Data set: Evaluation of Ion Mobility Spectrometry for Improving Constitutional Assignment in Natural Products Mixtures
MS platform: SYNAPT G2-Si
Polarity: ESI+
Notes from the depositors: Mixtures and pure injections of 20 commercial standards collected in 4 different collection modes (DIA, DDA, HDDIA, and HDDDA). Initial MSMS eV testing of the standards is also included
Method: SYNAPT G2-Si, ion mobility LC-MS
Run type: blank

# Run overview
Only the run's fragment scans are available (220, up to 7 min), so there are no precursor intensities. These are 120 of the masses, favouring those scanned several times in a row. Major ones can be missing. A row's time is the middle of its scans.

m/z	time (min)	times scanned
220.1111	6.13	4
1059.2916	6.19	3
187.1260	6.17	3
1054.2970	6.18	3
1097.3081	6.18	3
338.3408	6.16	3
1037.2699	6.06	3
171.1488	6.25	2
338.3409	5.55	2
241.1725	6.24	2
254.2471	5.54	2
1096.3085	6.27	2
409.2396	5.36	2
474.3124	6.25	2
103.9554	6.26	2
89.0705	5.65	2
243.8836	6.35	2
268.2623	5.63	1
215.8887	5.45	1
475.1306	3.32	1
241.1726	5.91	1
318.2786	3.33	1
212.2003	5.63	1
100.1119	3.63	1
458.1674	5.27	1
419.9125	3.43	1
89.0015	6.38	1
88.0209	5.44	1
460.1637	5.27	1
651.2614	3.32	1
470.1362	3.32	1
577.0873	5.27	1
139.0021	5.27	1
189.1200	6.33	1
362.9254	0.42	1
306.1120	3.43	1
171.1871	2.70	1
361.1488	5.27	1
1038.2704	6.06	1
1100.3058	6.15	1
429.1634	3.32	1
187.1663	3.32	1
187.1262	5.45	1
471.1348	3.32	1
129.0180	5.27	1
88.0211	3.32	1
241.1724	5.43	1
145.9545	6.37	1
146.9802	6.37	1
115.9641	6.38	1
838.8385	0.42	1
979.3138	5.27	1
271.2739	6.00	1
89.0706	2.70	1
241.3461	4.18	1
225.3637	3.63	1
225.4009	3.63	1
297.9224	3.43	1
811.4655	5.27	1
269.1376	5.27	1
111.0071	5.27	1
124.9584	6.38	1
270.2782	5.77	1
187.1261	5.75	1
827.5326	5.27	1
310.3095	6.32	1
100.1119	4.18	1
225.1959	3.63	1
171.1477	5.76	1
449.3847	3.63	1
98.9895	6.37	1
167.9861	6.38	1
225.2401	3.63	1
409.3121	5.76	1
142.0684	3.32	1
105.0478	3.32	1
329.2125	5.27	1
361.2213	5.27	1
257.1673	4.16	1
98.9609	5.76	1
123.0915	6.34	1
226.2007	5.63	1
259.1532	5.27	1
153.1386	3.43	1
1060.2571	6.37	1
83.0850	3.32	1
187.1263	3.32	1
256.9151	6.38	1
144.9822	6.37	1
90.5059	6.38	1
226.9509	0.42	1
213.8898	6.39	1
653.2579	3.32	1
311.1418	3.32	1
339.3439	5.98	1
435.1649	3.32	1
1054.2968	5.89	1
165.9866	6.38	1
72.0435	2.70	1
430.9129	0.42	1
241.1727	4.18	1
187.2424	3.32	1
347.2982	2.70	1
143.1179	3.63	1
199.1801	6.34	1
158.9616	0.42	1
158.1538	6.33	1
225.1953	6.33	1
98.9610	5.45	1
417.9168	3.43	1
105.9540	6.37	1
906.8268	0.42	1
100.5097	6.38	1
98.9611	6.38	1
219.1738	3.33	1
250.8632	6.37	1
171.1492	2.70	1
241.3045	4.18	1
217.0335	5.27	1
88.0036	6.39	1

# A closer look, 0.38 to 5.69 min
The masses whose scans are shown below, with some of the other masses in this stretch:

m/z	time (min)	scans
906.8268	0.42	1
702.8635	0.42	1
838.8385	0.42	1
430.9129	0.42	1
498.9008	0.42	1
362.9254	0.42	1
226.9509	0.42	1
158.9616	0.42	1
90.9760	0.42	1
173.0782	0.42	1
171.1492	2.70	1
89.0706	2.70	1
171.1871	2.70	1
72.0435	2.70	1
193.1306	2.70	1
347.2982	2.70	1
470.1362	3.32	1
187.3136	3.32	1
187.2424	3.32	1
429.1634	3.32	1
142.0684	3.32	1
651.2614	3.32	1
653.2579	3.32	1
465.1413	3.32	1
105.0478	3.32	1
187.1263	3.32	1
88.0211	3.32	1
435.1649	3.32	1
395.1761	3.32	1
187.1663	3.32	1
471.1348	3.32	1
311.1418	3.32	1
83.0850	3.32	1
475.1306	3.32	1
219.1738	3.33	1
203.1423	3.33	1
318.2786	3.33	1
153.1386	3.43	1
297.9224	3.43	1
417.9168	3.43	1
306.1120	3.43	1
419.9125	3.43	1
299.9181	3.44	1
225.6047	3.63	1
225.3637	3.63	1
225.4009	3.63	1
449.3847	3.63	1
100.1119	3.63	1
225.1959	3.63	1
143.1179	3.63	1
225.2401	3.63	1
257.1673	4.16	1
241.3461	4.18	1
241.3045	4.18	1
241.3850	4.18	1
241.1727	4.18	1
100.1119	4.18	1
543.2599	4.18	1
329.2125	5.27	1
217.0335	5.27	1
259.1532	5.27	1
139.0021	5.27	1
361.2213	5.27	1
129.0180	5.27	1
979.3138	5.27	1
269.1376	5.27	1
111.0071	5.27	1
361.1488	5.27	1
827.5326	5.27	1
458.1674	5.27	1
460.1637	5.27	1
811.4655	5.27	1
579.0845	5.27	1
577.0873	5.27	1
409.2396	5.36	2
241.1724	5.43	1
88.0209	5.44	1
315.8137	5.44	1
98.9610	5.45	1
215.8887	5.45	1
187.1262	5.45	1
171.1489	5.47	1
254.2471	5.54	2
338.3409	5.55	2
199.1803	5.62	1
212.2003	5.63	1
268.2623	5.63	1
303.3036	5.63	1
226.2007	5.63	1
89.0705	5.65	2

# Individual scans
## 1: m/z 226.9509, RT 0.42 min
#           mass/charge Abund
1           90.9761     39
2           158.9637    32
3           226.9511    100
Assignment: Likely salt cluster ion.

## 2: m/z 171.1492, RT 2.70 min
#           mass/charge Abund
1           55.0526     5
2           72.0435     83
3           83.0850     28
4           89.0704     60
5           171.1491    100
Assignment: Ion C9H19N2O+, likely [M+H]+ of C9H18N2O; structure open.
Peak formulas, by exact mass:
- m/z 72.0435 C3H6NO+ (C6H13N lost)
- m/z 83.0850 C6H11+ (C3H8N2O lost)
- m/z 89.0704 C3H9N2O+ (C6H10 lost)
- m/z 171.1491 C9H19N2O+ precursor
Candidates for C9H18N2O [M+H]+, with the chance of each:
- 3-Cyclohexyl-1,1-dimethylurea, CN(C)C(=O)NC1CCCCC1: 28%
- none of these: 72%

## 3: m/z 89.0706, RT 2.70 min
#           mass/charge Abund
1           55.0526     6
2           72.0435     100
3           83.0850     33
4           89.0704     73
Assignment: Ion formula probably C3H9N2O+.
Peak formulas, by exact mass:
- m/z 72.0435 C3H6NO+ (NH3 lost)
- m/z 89.0704 C3H9N2O+ precursor
Candidates for C3H8N2O [M+H]+, with the chance of each:
- 1,1-Dimethylurea, CN(C)C(N)=O: 19%
- beta-alaninamide, NCCC(N)=O: 5%
- none of these: 76%

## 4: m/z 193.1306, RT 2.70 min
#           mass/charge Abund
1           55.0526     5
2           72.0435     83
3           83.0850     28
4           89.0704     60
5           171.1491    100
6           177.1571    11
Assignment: Comes out with scan 2, and together they fit one molecule, C9H18N2O, as [M+H]+ there and [M+Na]+ here. That would make the ion C9H18N2NaO+.
Peak formulas, by exact mass:
- m/z 72.0435 C3H6NO+
- m/z 83.0850 C6H11+
- m/z 89.0704 C3H9N2O+

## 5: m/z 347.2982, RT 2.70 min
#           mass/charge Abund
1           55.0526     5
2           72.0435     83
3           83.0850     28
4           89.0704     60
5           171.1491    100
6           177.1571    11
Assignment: Small ions: 89.0704 C3H9N2O+, 83.0850 C6H11+.

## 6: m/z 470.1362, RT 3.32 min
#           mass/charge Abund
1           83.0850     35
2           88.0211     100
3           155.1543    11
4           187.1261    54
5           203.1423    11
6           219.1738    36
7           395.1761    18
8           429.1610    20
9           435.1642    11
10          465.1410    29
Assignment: Small ions: 155.1543 C9H19N2+, 83.0850 C6H11+.

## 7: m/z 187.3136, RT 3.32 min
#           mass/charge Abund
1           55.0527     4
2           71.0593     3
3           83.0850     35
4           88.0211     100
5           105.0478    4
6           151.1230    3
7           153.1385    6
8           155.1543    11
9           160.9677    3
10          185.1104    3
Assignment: No confident match or formula.

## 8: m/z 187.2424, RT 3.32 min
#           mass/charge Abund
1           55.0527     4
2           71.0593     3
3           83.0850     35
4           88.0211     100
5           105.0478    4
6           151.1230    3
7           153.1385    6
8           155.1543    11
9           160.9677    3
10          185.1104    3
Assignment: Unknown.

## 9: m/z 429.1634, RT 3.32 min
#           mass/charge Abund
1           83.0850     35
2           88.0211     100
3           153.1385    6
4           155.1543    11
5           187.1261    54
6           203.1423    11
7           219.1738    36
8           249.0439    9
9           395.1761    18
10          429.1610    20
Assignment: Neutral losses: H2S to 395.1761. Small ions: 155.1543 C9H19N2+, 153.1385 C9H17N2+, 83.0850 C6H11+. Candidate ion formulas, none certain: C26H25N2O2S+ 0.10.

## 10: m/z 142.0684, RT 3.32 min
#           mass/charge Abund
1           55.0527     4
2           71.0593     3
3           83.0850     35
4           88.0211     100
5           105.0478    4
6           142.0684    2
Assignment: Ion C7H12NS+, likely [M+H]+ of C7H11NS; structure open.
Peak formulas, by exact mass:
- m/z 83.0850 C6H11+ (CHNS lost)
- m/z 88.0211 C3H6NS+ (C4H6 lost)
- m/z 142.0684 C7H12NS+ precursor
Candidates for C7H11NS [M+H]+, with the chance of each:
- Cyclohexyl isothiocyanate, S=C=NC1CCCCC1: 17%
- cyclohexyl thiocyanate, N#CSC1CCCCC1: 15%
- none of these: 68%

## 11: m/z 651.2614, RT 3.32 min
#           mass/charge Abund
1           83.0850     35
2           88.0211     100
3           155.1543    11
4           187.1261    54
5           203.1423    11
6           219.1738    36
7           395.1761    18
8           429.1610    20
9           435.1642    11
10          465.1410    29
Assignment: Small ions: 155.1543 C9H19N2+, 83.0850 C6H11+.

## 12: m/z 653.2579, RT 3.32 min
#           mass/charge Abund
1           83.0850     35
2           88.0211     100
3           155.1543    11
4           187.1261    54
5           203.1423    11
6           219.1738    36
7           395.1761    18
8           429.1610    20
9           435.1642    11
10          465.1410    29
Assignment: Small ions: 155.1543 C9H19N2+, 83.0850 C6H11+.

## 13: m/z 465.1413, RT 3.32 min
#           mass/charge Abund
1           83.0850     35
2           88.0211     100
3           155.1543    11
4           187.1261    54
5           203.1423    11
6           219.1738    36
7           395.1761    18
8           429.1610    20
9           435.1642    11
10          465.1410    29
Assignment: Small ions: 155.1543 C9H19N2+, 83.0850 C6H11+.

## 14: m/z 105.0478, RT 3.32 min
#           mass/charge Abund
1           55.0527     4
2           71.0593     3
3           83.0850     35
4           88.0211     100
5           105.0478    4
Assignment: [M+H]+ of C3H8N2S; best candidate, uncertain: 1,1-dimethylthiourea, CN(C)C(N)=S.
Peak formulas, by exact mass:
- m/z 88.0211 C3H6NS+ (NH3 lost)
- m/z 105.0478 C3H9N2S+ precursor
Candidates for C3H8N2S [M+H]+, with the chance of each:
- 1,1-dimethylthiourea, CN(C)C(N)=S: 70%
- none of these: 30%

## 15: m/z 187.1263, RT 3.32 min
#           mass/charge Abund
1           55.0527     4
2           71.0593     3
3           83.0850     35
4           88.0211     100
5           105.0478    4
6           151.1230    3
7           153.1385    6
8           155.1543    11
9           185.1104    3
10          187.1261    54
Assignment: [M+H]+ of C9H18N2S, probably 3-cyclohexyl-1,1-dimethylthiourea, CN(C)C(=S)NC1CCCCC1.
Peak formulas, by exact mass:
- m/z 83.0850 C6H11+ (*C1CCCCC1)
- m/z 88.0211 C3H6NS+ (C6H13N lost)
- m/z 153.1385 C9H17N2+ (H2S lost)
- m/z 155.1543 C9H19N2+ (S lost)
- m/z 187.1261 C9H19N2S+ precursor
Candidates for C9H18N2S [M+H]+, with the chance of each:
- 3-cyclohexyl-1,1-dimethylthiourea, CN(C)C(=S)NC1CCCCC1: 73%
- none of these: 27%

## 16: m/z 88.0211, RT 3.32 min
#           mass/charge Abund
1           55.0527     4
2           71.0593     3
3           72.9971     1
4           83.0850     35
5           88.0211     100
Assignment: Elutes with scan 14, and the two masses fit one molecule, C3H8N2S, as [M+H]+ there and [M+H-NH3]+ here. That would make the ion C3H6NS+.

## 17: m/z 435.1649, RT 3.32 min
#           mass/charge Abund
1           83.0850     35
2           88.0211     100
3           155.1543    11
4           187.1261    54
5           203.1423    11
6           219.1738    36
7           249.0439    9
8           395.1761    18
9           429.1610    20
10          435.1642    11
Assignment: Small ions: 155.1543 C9H19N2+, 83.0850 C6H11+.

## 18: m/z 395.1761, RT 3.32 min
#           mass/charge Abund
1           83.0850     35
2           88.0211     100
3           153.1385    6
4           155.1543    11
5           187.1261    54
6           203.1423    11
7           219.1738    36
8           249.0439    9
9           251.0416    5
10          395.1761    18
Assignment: Small ions: 155.1543 C9H19N2+, 153.1385 C9H17N2+, 83.0850 C6H11+.

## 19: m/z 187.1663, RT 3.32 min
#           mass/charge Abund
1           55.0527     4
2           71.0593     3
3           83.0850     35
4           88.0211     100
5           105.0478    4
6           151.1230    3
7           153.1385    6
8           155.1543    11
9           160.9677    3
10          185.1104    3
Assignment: Small ions: 155.1543 C9H19N2+.

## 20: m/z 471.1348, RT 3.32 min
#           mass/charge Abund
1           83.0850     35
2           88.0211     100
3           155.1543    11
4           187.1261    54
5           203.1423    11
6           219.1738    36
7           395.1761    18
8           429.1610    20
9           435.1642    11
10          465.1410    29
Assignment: Small ions: 155.1543 C9H19N2+, 83.0850 C6H11+.

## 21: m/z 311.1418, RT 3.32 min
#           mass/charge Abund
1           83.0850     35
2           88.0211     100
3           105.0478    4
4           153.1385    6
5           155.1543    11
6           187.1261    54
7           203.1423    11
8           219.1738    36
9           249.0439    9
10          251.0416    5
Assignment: Candidate ion formulas, none certain: C15H23N2O3S+ 0.61. If right, neutral C15H22N2O3S, [M+H]+. If C15H23N2O3S+: peaks explained: 219.1738 C15H23O+, 203.1423 C14H19O+, 187.1261 C9H19N2S+, 155.1543 C9H19N2+, 153.1385 C9H17N2+, 88.0211 C3H6NS+, 83.0850 C6H11+.

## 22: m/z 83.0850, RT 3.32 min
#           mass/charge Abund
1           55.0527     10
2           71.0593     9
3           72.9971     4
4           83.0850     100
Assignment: Ion formula probably C6H11+. Possibly formed in the source.

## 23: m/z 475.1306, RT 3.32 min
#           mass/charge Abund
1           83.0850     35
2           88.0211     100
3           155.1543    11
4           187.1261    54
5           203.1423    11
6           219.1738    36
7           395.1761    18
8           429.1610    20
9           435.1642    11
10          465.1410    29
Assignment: Small ions: 155.1543 C9H19N2+, 83.0850 C6H11+.

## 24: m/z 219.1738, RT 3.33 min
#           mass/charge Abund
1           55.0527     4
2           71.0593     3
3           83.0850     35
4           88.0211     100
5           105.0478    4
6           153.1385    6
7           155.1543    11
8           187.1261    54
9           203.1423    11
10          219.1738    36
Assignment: Ion formula probably C15H23O+. This spectrum alone may not be enough to confirm it. Much of the strong signal is not assigned to this ion.

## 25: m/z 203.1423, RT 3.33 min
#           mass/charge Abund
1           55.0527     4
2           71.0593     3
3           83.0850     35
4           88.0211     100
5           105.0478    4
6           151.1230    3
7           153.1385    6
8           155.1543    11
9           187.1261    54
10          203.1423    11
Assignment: Small ions: 83.0850 C6H11+.

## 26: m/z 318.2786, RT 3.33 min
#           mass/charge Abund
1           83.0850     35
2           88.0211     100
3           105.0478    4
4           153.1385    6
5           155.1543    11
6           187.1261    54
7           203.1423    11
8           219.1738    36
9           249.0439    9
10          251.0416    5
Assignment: Ion formula probably C21H36NO+. Much of the strong signal is not assigned to this ion.

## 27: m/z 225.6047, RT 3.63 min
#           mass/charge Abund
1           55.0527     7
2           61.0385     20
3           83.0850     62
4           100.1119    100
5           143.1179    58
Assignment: No confident match or formula.

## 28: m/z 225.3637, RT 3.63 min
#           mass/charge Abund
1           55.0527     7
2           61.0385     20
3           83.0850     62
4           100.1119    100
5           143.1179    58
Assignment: Not annotated.

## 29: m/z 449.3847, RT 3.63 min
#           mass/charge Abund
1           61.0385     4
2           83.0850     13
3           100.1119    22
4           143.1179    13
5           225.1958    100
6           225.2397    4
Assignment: The ion is C26H49N4O2+. Class: Organic carbonic acids and derivatives.
Peak formulas, by exact mass:
- m/z 83.0850 C6H11+
- m/z 100.1119 C6H14N+
- m/z 143.1179 C7H15N2O+
- m/z 225.1958 C13H25N2O+

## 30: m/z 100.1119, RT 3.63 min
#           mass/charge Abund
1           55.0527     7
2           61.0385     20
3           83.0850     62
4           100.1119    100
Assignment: The ion is C6H14N+.
Peak formulas, by exact mass:
- m/z 83.0850 C6H11+ (NH3 lost)
- m/z 100.1119 C6H14N+ precursor

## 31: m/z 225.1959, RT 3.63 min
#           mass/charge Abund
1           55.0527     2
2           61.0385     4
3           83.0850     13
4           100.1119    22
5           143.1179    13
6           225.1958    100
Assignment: Neutral formula C13H24N2O ([M+H]+); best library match Dicyclohexylurea, SMILES O=C(NC1CCCCC1)NC1CCCCC1. (Organic carbonic acids and derivatives).
Peak formulas, by exact mass:
- m/z 83.0850 C6H11+ (*C1CCCCC1)
- m/z 100.1119 C6H14N+ (*NC1CCCCC1)
- m/z 143.1179 C7H15N2O+ (*NC(=O)NC1CCCCC1)
- m/z 225.1958 C13H25N2O+ precursor

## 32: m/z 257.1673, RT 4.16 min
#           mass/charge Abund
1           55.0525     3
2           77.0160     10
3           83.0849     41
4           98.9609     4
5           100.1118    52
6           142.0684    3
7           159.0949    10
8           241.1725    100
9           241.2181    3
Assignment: Ion C13H25N2OS+, likely [M+H]+ of C13H24N2OS; structure open.
Peak formulas, by exact mass:
- m/z 83.0849 C6H11+
- m/z 100.1118 C6H14N+
- m/z 159.0949 C7H15N2S+ (C6H10O lost)

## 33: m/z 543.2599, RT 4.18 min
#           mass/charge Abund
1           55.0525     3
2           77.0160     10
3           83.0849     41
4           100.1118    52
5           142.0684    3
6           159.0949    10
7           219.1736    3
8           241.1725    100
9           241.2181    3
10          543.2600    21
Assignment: Small ions: 100.1118 C6H14N+, 83.0849 C6H11+.

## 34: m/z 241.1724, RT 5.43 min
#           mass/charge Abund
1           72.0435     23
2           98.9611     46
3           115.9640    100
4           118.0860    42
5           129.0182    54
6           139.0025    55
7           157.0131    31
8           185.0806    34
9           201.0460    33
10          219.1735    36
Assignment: Unassigned.

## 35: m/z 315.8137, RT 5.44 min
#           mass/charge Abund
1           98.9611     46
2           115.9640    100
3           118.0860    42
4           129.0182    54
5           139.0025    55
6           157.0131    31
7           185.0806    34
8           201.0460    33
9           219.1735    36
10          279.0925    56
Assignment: Not annotated.

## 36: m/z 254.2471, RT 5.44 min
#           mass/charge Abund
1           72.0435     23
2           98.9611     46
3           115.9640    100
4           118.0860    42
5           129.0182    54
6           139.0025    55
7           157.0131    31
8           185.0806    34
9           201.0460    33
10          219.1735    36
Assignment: The ion is C16H32NO+. This scan alone may not settle the call. Much of the strong signal is not assigned to this ion.

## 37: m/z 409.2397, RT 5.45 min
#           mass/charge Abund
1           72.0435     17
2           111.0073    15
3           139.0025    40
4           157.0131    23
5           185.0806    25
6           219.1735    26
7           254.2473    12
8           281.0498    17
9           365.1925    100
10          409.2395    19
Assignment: Small ions: 157.0131 C6H5O5+, 111.0073 C5H3O3+.

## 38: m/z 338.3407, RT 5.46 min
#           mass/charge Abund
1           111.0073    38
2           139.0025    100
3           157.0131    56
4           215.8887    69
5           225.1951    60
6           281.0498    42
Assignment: The ion is C22H44NO+. This scan alone may not settle the call. Much of the strong signal is not assigned to this ion.

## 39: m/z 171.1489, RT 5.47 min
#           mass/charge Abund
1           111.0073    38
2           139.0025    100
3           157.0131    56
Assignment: Ion formula probably C9H19N2O+. Much of the strong signal is not assigned to this ion.

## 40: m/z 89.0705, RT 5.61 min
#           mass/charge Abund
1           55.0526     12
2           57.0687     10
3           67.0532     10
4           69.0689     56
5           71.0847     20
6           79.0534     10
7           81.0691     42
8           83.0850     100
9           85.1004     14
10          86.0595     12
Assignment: No confident match or formula.

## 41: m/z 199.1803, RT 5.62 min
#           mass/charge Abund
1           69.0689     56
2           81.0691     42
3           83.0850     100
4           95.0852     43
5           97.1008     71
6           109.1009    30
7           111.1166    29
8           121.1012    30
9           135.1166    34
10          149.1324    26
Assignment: Ion formula probably C11H23N2O+. This spectrum alone may not be enough to confirm it.
Peak formulas, by exact mass:
- m/z 69.0689 C5H9+
- m/z 81.0691 C6H9+
- m/z 83.0850 C6H11+
- m/z 95.0852 C7H11+
- m/z 97.1008 C7H13+
- m/z 109.1009 C8H13+ (C3H10N2O lost)
- m/z 111.1166 C8H15+ (C3H8N2O lost)
- m/z 121.1012 C9H13+
- m/z 135.1166 C10H15+

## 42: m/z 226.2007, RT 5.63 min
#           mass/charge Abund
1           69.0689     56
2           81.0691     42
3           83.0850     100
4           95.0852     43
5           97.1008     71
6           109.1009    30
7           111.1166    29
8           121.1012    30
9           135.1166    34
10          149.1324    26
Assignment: Unknown.

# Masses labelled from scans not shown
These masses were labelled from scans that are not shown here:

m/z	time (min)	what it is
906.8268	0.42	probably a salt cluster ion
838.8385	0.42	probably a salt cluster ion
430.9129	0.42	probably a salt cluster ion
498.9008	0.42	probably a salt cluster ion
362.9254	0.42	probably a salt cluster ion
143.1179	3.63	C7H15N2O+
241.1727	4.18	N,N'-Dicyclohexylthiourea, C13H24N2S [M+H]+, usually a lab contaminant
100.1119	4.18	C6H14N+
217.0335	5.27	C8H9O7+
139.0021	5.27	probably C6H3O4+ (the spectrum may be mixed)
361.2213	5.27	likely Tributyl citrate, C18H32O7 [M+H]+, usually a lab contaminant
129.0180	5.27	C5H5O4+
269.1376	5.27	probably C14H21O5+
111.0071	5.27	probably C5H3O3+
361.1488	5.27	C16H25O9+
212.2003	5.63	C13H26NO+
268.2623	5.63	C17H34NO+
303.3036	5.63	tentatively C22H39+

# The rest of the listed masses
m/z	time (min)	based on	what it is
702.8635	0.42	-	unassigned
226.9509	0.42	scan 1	probably a salt cluster ion
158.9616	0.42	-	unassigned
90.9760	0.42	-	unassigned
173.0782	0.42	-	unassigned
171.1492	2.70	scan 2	probably C9H18N2O [M+H]+
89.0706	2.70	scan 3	tentatively C3H9N2O+
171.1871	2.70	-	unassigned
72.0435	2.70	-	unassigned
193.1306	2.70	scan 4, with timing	probably [M+Na]+ of the molecule that gives 171.1492 (C9H18N2O)
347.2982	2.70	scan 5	unassigned
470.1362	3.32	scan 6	unassigned
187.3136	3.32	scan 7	unassigned
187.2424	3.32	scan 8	unassigned
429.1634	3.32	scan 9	unassigned
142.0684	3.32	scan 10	probably C7H11NS [M+H]+
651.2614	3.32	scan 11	unassigned
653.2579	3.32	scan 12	unassigned
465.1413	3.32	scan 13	unassigned
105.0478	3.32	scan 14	tentatively 1,1-dimethylthiourea, C3H8N2S [M+H]+
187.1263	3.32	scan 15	likely 3-cyclohexyl-1,1-dimethylthiourea, C9H18N2S [M+H]+
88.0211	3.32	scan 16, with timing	probably [M+H-NH3]+ of the molecule that gives 105.0478 (tentatively 1,1-dimethylthiourea)
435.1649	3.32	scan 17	unassigned
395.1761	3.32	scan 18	unassigned
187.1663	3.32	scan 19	unassigned
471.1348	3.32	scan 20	unassigned
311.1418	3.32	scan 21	unassigned
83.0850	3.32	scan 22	tentatively C6H11+
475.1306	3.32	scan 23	unassigned
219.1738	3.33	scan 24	tentatively C15H23O+ (the spectrum may be mixed)
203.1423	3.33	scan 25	unassigned
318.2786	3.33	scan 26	tentatively C21H36NO+ (the spectrum may be mixed)
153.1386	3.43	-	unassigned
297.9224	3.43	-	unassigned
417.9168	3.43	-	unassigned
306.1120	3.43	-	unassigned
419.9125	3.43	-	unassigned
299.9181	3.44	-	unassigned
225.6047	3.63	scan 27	unassigned
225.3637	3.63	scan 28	unassigned
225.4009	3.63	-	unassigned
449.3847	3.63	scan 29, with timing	probably [2M+H]+ of the molecule that gives 225.1959 (putatively Dicyclohexylurea), usually a lab contaminant
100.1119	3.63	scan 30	C6H14N+
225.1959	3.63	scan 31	putatively Dicyclohexylurea, C13H24N2O [M+H]+, usually a lab contaminant
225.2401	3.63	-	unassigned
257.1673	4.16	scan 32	probably C13H24N2OS [M+H]+
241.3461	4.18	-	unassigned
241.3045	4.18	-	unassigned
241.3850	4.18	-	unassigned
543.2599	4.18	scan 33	unassigned
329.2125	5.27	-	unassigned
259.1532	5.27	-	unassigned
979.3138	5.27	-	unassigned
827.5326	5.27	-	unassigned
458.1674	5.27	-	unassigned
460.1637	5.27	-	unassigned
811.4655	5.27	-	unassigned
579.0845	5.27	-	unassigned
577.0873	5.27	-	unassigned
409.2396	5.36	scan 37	unassigned
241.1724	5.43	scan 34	unassigned
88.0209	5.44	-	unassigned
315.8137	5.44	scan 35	unassigned
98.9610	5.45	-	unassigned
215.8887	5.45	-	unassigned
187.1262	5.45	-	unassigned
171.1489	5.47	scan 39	tentatively C9H19N2O+ (the spectrum may be mixed)
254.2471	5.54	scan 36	probably C16H32NO+ (the spectrum may be mixed)
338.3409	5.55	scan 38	probably C22H44NO+ (the spectrum may be mixed)
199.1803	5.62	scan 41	tentatively C11H23N2O+
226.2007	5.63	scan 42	unassigned
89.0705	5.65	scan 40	unassigned

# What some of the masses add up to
- At 2.70 min, 2 masses probably come from one molecule, C9H18N2O: 171.1492 [M+H]+ and 193.1306 [M+Na]+.
- At 3.32 min, 2 masses probably come from one molecule, tentatively 1,1-dimethylthiourea (C3H8N2S): 105.0478 [M+H]+ and 88.0211 [M+H-NH3]+.
- At 3.63 min, 2 masses probably come from one molecule, putatively Dicyclohexylurea (C13H24N2O), usually a lab contaminant: 225.1959 [M+H]+ and 449.3847 [2M+H]+.